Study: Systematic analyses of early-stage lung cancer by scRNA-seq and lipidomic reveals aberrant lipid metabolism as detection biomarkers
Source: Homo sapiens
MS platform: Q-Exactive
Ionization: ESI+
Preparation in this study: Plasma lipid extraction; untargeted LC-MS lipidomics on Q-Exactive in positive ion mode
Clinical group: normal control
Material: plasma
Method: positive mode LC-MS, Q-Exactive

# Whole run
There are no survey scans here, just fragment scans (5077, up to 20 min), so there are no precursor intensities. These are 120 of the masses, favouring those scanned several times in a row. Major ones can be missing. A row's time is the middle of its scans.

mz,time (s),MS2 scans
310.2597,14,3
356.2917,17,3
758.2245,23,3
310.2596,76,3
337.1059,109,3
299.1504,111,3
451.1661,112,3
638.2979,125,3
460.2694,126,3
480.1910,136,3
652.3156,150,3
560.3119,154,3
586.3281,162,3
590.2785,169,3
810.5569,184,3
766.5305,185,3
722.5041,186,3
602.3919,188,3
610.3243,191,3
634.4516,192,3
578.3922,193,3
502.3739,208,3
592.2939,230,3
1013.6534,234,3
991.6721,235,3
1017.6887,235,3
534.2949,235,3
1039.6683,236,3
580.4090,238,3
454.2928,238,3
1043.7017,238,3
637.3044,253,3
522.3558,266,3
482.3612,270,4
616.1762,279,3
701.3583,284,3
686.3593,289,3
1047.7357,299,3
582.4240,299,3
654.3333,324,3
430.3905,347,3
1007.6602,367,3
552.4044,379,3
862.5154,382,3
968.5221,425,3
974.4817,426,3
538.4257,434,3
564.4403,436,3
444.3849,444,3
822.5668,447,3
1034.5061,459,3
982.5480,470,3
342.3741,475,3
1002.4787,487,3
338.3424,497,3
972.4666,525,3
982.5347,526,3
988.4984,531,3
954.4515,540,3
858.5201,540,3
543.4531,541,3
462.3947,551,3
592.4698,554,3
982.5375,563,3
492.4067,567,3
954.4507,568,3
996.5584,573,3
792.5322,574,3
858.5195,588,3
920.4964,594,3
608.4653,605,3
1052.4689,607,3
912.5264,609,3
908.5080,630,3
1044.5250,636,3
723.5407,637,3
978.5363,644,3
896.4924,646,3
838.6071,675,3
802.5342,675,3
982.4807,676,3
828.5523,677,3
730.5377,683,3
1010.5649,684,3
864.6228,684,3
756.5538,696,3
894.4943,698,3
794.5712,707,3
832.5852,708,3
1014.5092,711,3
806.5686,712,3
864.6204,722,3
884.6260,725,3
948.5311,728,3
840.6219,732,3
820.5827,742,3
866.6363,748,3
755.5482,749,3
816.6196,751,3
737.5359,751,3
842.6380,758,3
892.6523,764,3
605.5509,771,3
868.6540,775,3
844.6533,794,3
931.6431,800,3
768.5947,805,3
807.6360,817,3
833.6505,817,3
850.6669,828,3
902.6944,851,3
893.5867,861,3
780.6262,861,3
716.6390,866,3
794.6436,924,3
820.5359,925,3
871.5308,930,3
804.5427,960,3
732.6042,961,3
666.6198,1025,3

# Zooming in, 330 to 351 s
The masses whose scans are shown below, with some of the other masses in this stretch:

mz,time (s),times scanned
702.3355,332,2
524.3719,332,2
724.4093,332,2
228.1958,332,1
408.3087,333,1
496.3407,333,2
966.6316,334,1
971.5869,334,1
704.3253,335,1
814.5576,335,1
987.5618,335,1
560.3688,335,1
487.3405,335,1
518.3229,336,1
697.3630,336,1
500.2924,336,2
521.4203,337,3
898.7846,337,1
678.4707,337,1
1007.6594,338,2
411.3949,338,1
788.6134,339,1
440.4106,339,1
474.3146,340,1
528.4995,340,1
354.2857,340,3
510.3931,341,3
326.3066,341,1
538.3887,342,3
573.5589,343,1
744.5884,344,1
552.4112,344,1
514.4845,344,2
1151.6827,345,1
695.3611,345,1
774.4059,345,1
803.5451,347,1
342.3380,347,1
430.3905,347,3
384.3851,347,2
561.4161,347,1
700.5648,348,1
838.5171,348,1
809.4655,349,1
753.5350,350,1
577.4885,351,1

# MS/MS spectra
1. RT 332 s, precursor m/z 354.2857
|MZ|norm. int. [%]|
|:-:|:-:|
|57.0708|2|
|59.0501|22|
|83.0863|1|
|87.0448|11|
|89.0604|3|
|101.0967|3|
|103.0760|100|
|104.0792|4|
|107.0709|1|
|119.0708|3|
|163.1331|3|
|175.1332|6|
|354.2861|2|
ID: Assigned ions: 103.0760 C5H11O2+, 59.0501 C3H7O+. C17H40NO6+; most likely C17H36O6 as [M+NH4]+. No structure assigned. Likely class: Organooxygen compounds.
Ranked candidates for C17H36O6 [M+NH4]+:
- CCCCOCCOCCOCOCCOCCOCCCC 0.42
- something else 0.58

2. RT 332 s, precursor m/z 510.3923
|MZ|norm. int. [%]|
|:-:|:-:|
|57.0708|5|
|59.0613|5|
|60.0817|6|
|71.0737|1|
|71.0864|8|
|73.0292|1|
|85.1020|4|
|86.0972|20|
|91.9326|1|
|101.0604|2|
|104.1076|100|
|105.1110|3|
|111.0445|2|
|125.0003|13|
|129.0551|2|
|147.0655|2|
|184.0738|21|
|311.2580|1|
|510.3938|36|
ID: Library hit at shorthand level: LPC O-18:0 | C26H56NO6P | [M+H]+. The spectrum gives chain length, not branching or attachment site.

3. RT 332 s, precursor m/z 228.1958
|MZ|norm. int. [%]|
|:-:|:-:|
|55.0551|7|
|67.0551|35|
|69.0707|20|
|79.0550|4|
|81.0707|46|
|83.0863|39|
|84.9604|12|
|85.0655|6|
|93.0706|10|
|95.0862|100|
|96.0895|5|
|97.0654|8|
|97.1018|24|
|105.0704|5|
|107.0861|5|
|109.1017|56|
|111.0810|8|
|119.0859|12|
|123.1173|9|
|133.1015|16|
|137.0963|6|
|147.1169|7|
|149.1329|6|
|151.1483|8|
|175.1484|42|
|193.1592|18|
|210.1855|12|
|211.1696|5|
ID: The ion is C13H26NO2+. Likely class: Fatty Acyls.

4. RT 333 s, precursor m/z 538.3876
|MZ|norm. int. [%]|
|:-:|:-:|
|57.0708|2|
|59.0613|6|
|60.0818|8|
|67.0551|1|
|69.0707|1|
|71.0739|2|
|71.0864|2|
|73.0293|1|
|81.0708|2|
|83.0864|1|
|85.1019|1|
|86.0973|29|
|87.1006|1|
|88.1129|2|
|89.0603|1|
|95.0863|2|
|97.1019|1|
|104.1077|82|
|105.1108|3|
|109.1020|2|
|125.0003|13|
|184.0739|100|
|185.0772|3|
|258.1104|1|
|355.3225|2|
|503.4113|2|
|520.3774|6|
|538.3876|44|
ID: Assigned product ions: 520.3774 C27H55NO6P+, 125.0003 C2H6O4P+, 104.1077 C5H14NO+, 86.0973 C5H12N+, 60.0818 C3H10N+. Fragments are those of a lysophosphatidylcholine. Mass fits LPC 19:0, C27H56NO7P, as [M+H]+.

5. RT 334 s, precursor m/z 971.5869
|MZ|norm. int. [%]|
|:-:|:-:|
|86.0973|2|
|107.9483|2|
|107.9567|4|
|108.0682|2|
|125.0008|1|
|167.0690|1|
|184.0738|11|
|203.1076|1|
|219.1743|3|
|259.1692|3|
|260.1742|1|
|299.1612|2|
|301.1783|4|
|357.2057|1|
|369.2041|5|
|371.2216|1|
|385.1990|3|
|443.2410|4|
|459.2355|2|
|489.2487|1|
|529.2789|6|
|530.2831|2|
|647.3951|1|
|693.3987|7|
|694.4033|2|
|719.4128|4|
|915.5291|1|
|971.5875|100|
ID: Mass differences fit C4H8 to 915.5291. By mass alone: 86.0973 C5H12N+. No formula scored well. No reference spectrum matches.

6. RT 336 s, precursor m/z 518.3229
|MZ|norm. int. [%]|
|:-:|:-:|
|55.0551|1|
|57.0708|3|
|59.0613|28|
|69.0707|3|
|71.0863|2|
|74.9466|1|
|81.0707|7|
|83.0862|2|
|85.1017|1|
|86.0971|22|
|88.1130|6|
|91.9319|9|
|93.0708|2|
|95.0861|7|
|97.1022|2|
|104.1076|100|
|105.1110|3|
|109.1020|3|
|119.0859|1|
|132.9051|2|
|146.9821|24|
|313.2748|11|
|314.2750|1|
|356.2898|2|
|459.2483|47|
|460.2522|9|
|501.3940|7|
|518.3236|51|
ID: Lipid LPC 16:0 (C24H50NO7P, [M+Na]+), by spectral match.

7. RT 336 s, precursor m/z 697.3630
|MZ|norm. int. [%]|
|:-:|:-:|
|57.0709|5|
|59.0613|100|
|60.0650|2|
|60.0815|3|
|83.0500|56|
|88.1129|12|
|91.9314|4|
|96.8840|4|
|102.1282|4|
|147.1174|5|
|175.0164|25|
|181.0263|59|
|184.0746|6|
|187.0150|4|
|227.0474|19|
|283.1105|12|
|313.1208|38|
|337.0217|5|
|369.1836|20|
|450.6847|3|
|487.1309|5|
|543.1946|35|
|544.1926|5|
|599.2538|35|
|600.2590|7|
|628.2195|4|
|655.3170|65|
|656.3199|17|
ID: Mass differences fit C3H6 to 655.3170. By mass alone: 147.1174 C11H15+, 88.1129 C5H14N+, 59.0613 C2H7N2+. No formula scored well. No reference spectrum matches.

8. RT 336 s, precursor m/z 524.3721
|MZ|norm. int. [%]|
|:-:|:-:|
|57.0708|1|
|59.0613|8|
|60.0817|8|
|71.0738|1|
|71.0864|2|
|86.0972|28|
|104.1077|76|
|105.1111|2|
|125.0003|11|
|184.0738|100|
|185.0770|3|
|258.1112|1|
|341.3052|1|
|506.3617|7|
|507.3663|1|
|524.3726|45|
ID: Fragments are those of a lysophosphatidylcholine. Mass fits LPC 18:0, C26H54NO7P, as [M+H]+.

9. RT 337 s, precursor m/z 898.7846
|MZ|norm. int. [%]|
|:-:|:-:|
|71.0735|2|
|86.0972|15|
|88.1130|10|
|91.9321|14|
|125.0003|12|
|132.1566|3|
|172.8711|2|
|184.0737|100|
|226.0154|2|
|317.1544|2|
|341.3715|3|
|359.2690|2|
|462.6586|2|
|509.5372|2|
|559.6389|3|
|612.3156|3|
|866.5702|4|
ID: By mass alone: 88.1130 C5H14N+, 86.0972 C5H12N+. No formula scored well. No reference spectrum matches.

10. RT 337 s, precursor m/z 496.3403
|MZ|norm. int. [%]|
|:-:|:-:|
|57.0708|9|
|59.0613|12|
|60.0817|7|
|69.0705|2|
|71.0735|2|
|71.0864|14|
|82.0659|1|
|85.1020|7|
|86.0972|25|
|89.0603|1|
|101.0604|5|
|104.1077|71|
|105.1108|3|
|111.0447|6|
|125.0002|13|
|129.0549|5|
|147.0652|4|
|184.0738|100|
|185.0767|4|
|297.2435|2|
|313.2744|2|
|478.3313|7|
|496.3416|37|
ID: Assigned product ions: 125.0002 C2H6O4P+, 104.1077 C5H14NO+, 86.0972 C5H12N+, 71.0864 C5H11+. [M+H]+ of LPC 16:0, C24H50NO7P (rule-based lipid annotation).

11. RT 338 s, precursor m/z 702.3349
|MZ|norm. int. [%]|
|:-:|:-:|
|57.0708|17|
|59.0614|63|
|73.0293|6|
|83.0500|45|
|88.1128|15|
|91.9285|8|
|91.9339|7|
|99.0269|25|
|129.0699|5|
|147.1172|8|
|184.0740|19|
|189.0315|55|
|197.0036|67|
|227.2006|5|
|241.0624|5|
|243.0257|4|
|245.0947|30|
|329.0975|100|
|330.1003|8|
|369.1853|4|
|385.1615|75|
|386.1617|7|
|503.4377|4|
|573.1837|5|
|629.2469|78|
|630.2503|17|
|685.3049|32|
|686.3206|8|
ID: Precursor ion composition C36H42F2N9O4+; no structure assigned.

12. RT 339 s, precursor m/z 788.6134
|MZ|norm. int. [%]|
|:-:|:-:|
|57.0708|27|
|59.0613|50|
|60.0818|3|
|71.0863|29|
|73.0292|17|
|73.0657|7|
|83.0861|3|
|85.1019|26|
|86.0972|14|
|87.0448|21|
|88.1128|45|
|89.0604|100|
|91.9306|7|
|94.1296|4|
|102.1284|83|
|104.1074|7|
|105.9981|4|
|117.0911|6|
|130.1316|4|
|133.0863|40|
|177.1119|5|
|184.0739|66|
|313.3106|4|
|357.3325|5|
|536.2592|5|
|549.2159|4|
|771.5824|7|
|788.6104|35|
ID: PC 36:1, C44H86NO8P, [M+H]+; phosphatidylcholine by its class-specific fragments.

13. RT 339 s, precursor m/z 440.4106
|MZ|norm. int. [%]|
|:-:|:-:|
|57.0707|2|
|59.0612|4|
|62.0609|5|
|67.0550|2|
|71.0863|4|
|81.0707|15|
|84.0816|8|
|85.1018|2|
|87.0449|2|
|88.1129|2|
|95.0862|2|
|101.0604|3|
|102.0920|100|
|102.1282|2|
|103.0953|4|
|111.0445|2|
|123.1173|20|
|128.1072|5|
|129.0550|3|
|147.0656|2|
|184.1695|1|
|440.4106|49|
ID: Formula C27H53NO3 ([M+H]+), rings plus double bonds: 2. No structure assigned.

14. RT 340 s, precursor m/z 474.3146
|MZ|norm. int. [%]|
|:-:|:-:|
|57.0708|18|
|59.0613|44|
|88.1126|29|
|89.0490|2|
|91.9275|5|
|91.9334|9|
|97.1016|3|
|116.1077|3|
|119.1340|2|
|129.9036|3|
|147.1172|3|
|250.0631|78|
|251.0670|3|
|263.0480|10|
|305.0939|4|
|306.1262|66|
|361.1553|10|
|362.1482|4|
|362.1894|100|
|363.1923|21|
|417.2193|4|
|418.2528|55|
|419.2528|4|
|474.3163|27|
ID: Mass differences fit C4H8 to 418.2528. Ion formula probably C28H45NO3P+. Likely class: Benzene and substituted derivatives.
Ranked candidates for C28H44NO3P [M+H]+:
- CC(C)(C)c1ccc(OP(N)(=O)Oc2ccc(C(C)(C)C)cc2C(C)(C)C)c(C(C)(C)C)c1 (in silico) 0.18
- something else 0.82

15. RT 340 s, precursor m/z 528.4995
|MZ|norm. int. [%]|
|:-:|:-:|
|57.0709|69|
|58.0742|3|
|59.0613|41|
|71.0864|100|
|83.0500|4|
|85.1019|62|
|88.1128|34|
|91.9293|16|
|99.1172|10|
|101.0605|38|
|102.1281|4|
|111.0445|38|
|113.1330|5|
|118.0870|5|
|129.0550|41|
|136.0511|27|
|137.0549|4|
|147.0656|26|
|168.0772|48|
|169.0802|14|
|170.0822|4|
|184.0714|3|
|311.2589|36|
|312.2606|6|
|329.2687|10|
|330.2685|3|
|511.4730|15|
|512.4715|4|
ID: Fragments: 129.0550 C6H9O3+, 85.1019 C6H13+, 71.0864 C5H11+, 57.0709 C4H9+. The ion is C32H66NO4+.

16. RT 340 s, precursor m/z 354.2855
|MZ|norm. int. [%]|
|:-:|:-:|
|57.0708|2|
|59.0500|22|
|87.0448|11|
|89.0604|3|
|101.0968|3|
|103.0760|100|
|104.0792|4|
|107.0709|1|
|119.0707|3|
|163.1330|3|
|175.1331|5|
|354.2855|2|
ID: Fragments: 103.0760 C5H11O2+, 87.0448 C4H7O2+, 59.0500 C3H7O+. C17H40NO6+; most likely C17H36O6 as [M+NH4]+. No structure assigned. Likely class: Organooxygen compounds.
Ranked candidates for C17H36O6 [M+NH4]+:
- CCCCOCCOCCOCOCCOCCOCCCC 0.42
- something else 0.58

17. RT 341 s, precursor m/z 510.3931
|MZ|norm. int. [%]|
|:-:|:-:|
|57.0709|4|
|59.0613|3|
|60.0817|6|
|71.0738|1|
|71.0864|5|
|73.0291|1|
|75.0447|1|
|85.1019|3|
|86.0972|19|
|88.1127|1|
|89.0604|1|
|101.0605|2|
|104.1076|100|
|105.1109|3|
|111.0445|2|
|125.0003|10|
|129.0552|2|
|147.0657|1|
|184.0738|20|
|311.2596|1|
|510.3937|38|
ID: Fragments: 125.0003 C2H6O4P+, 104.1076 C5H14NO+, 86.0972 C5H12N+, 60.0817 C3H10N+. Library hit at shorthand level: LPC O-18:0 | C26H56NO6P | [M+H]+. (ether lysophosphatidylcholine)

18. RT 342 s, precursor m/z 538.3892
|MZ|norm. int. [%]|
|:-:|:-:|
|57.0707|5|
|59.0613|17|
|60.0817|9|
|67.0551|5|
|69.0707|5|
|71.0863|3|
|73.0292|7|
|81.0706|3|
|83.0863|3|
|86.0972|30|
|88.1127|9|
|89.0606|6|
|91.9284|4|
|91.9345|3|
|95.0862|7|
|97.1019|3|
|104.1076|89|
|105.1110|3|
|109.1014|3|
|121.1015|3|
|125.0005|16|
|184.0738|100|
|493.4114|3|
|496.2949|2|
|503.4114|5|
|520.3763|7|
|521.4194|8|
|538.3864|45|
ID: Fragments: 125.0005 C2H6O4P+, 104.1076 C5H14NO+, 86.0972 C5H12N+. Fragments are those of a lysophosphatidylcholine. Mass fits LPC 19:0, C27H56NO7P, as [M+H]+.

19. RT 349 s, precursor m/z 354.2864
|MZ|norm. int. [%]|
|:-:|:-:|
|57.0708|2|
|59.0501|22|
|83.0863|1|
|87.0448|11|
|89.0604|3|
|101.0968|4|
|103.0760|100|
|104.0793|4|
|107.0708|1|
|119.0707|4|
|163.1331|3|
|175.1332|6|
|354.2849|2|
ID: Fragments: 175.1332 C9H19O3+, 103.0760 C5H11O2+, 87.0448 C4H7O2+, 59.0501 C3H7O+. C17H40NO6+; most likely C17H36O6 as [M+NH4]+. No structure assigned. Likely class: Organooxygen compounds.
Ranked candidates for C17H36O6 [M+NH4]+:
- CCCCOCCOCCOCOCCOCCOCCCC 0.42
- something else 0.58

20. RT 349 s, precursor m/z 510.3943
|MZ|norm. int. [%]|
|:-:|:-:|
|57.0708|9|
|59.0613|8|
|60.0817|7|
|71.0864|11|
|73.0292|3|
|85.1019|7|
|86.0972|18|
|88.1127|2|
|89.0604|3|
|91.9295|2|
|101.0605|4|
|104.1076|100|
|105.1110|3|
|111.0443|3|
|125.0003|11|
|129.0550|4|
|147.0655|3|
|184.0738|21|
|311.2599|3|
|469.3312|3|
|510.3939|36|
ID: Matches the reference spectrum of LPC O-18:0: C26H56NO6P, ion [M+H]+. Branching and the place of the chain on the backbone are not determined.

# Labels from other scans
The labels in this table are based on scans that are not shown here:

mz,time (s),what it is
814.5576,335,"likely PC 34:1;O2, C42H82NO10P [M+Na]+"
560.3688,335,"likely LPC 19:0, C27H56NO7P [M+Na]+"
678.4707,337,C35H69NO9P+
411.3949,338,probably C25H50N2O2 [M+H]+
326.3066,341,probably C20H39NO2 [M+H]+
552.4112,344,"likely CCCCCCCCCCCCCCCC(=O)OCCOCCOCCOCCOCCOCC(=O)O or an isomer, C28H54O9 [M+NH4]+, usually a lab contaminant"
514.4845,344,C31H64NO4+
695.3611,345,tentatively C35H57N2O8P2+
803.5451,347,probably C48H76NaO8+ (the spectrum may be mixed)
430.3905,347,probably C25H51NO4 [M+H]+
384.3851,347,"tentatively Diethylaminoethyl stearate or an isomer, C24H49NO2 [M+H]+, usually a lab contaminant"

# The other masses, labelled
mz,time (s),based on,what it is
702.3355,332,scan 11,C36H42F2N9O4+
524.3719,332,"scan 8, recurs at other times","LPC 18:0, C26H54NO7P [M+H]+ (perhaps background, or a peak's tail)"
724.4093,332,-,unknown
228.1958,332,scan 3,C13H26NO2+
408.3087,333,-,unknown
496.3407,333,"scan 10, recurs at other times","LPC 16:0, C24H50NO7P [M+H]+ (perhaps background, or a peak's tail)"
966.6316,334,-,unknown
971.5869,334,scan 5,unknown
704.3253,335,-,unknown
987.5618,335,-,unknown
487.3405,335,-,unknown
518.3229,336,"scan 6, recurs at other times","putatively LPC 16:0, C24H50NO7P [M+Na]+ (perhaps background, or a peak's tail)"
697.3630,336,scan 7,unknown
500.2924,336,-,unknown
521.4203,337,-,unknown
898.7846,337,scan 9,unknown
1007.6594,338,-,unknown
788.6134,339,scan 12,"PC 36:1, C44H86NO8P [M+H]+"
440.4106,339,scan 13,probably C27H53NO3 [M+H]+
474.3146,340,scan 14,tentatively C28H45NO3P+
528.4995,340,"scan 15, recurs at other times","C32H66NO4+ (perhaps background, or a peak's tail)"
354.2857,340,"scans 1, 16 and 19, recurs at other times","probably C17H36O6 [M+NH4]+ (perhaps background, or a peak's tail)"
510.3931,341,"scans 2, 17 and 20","putatively LPC O-18:0, C26H56NO6P [M+H]+"
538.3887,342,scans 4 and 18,"LPC 19:0, C27H56NO7P [M+H]+"
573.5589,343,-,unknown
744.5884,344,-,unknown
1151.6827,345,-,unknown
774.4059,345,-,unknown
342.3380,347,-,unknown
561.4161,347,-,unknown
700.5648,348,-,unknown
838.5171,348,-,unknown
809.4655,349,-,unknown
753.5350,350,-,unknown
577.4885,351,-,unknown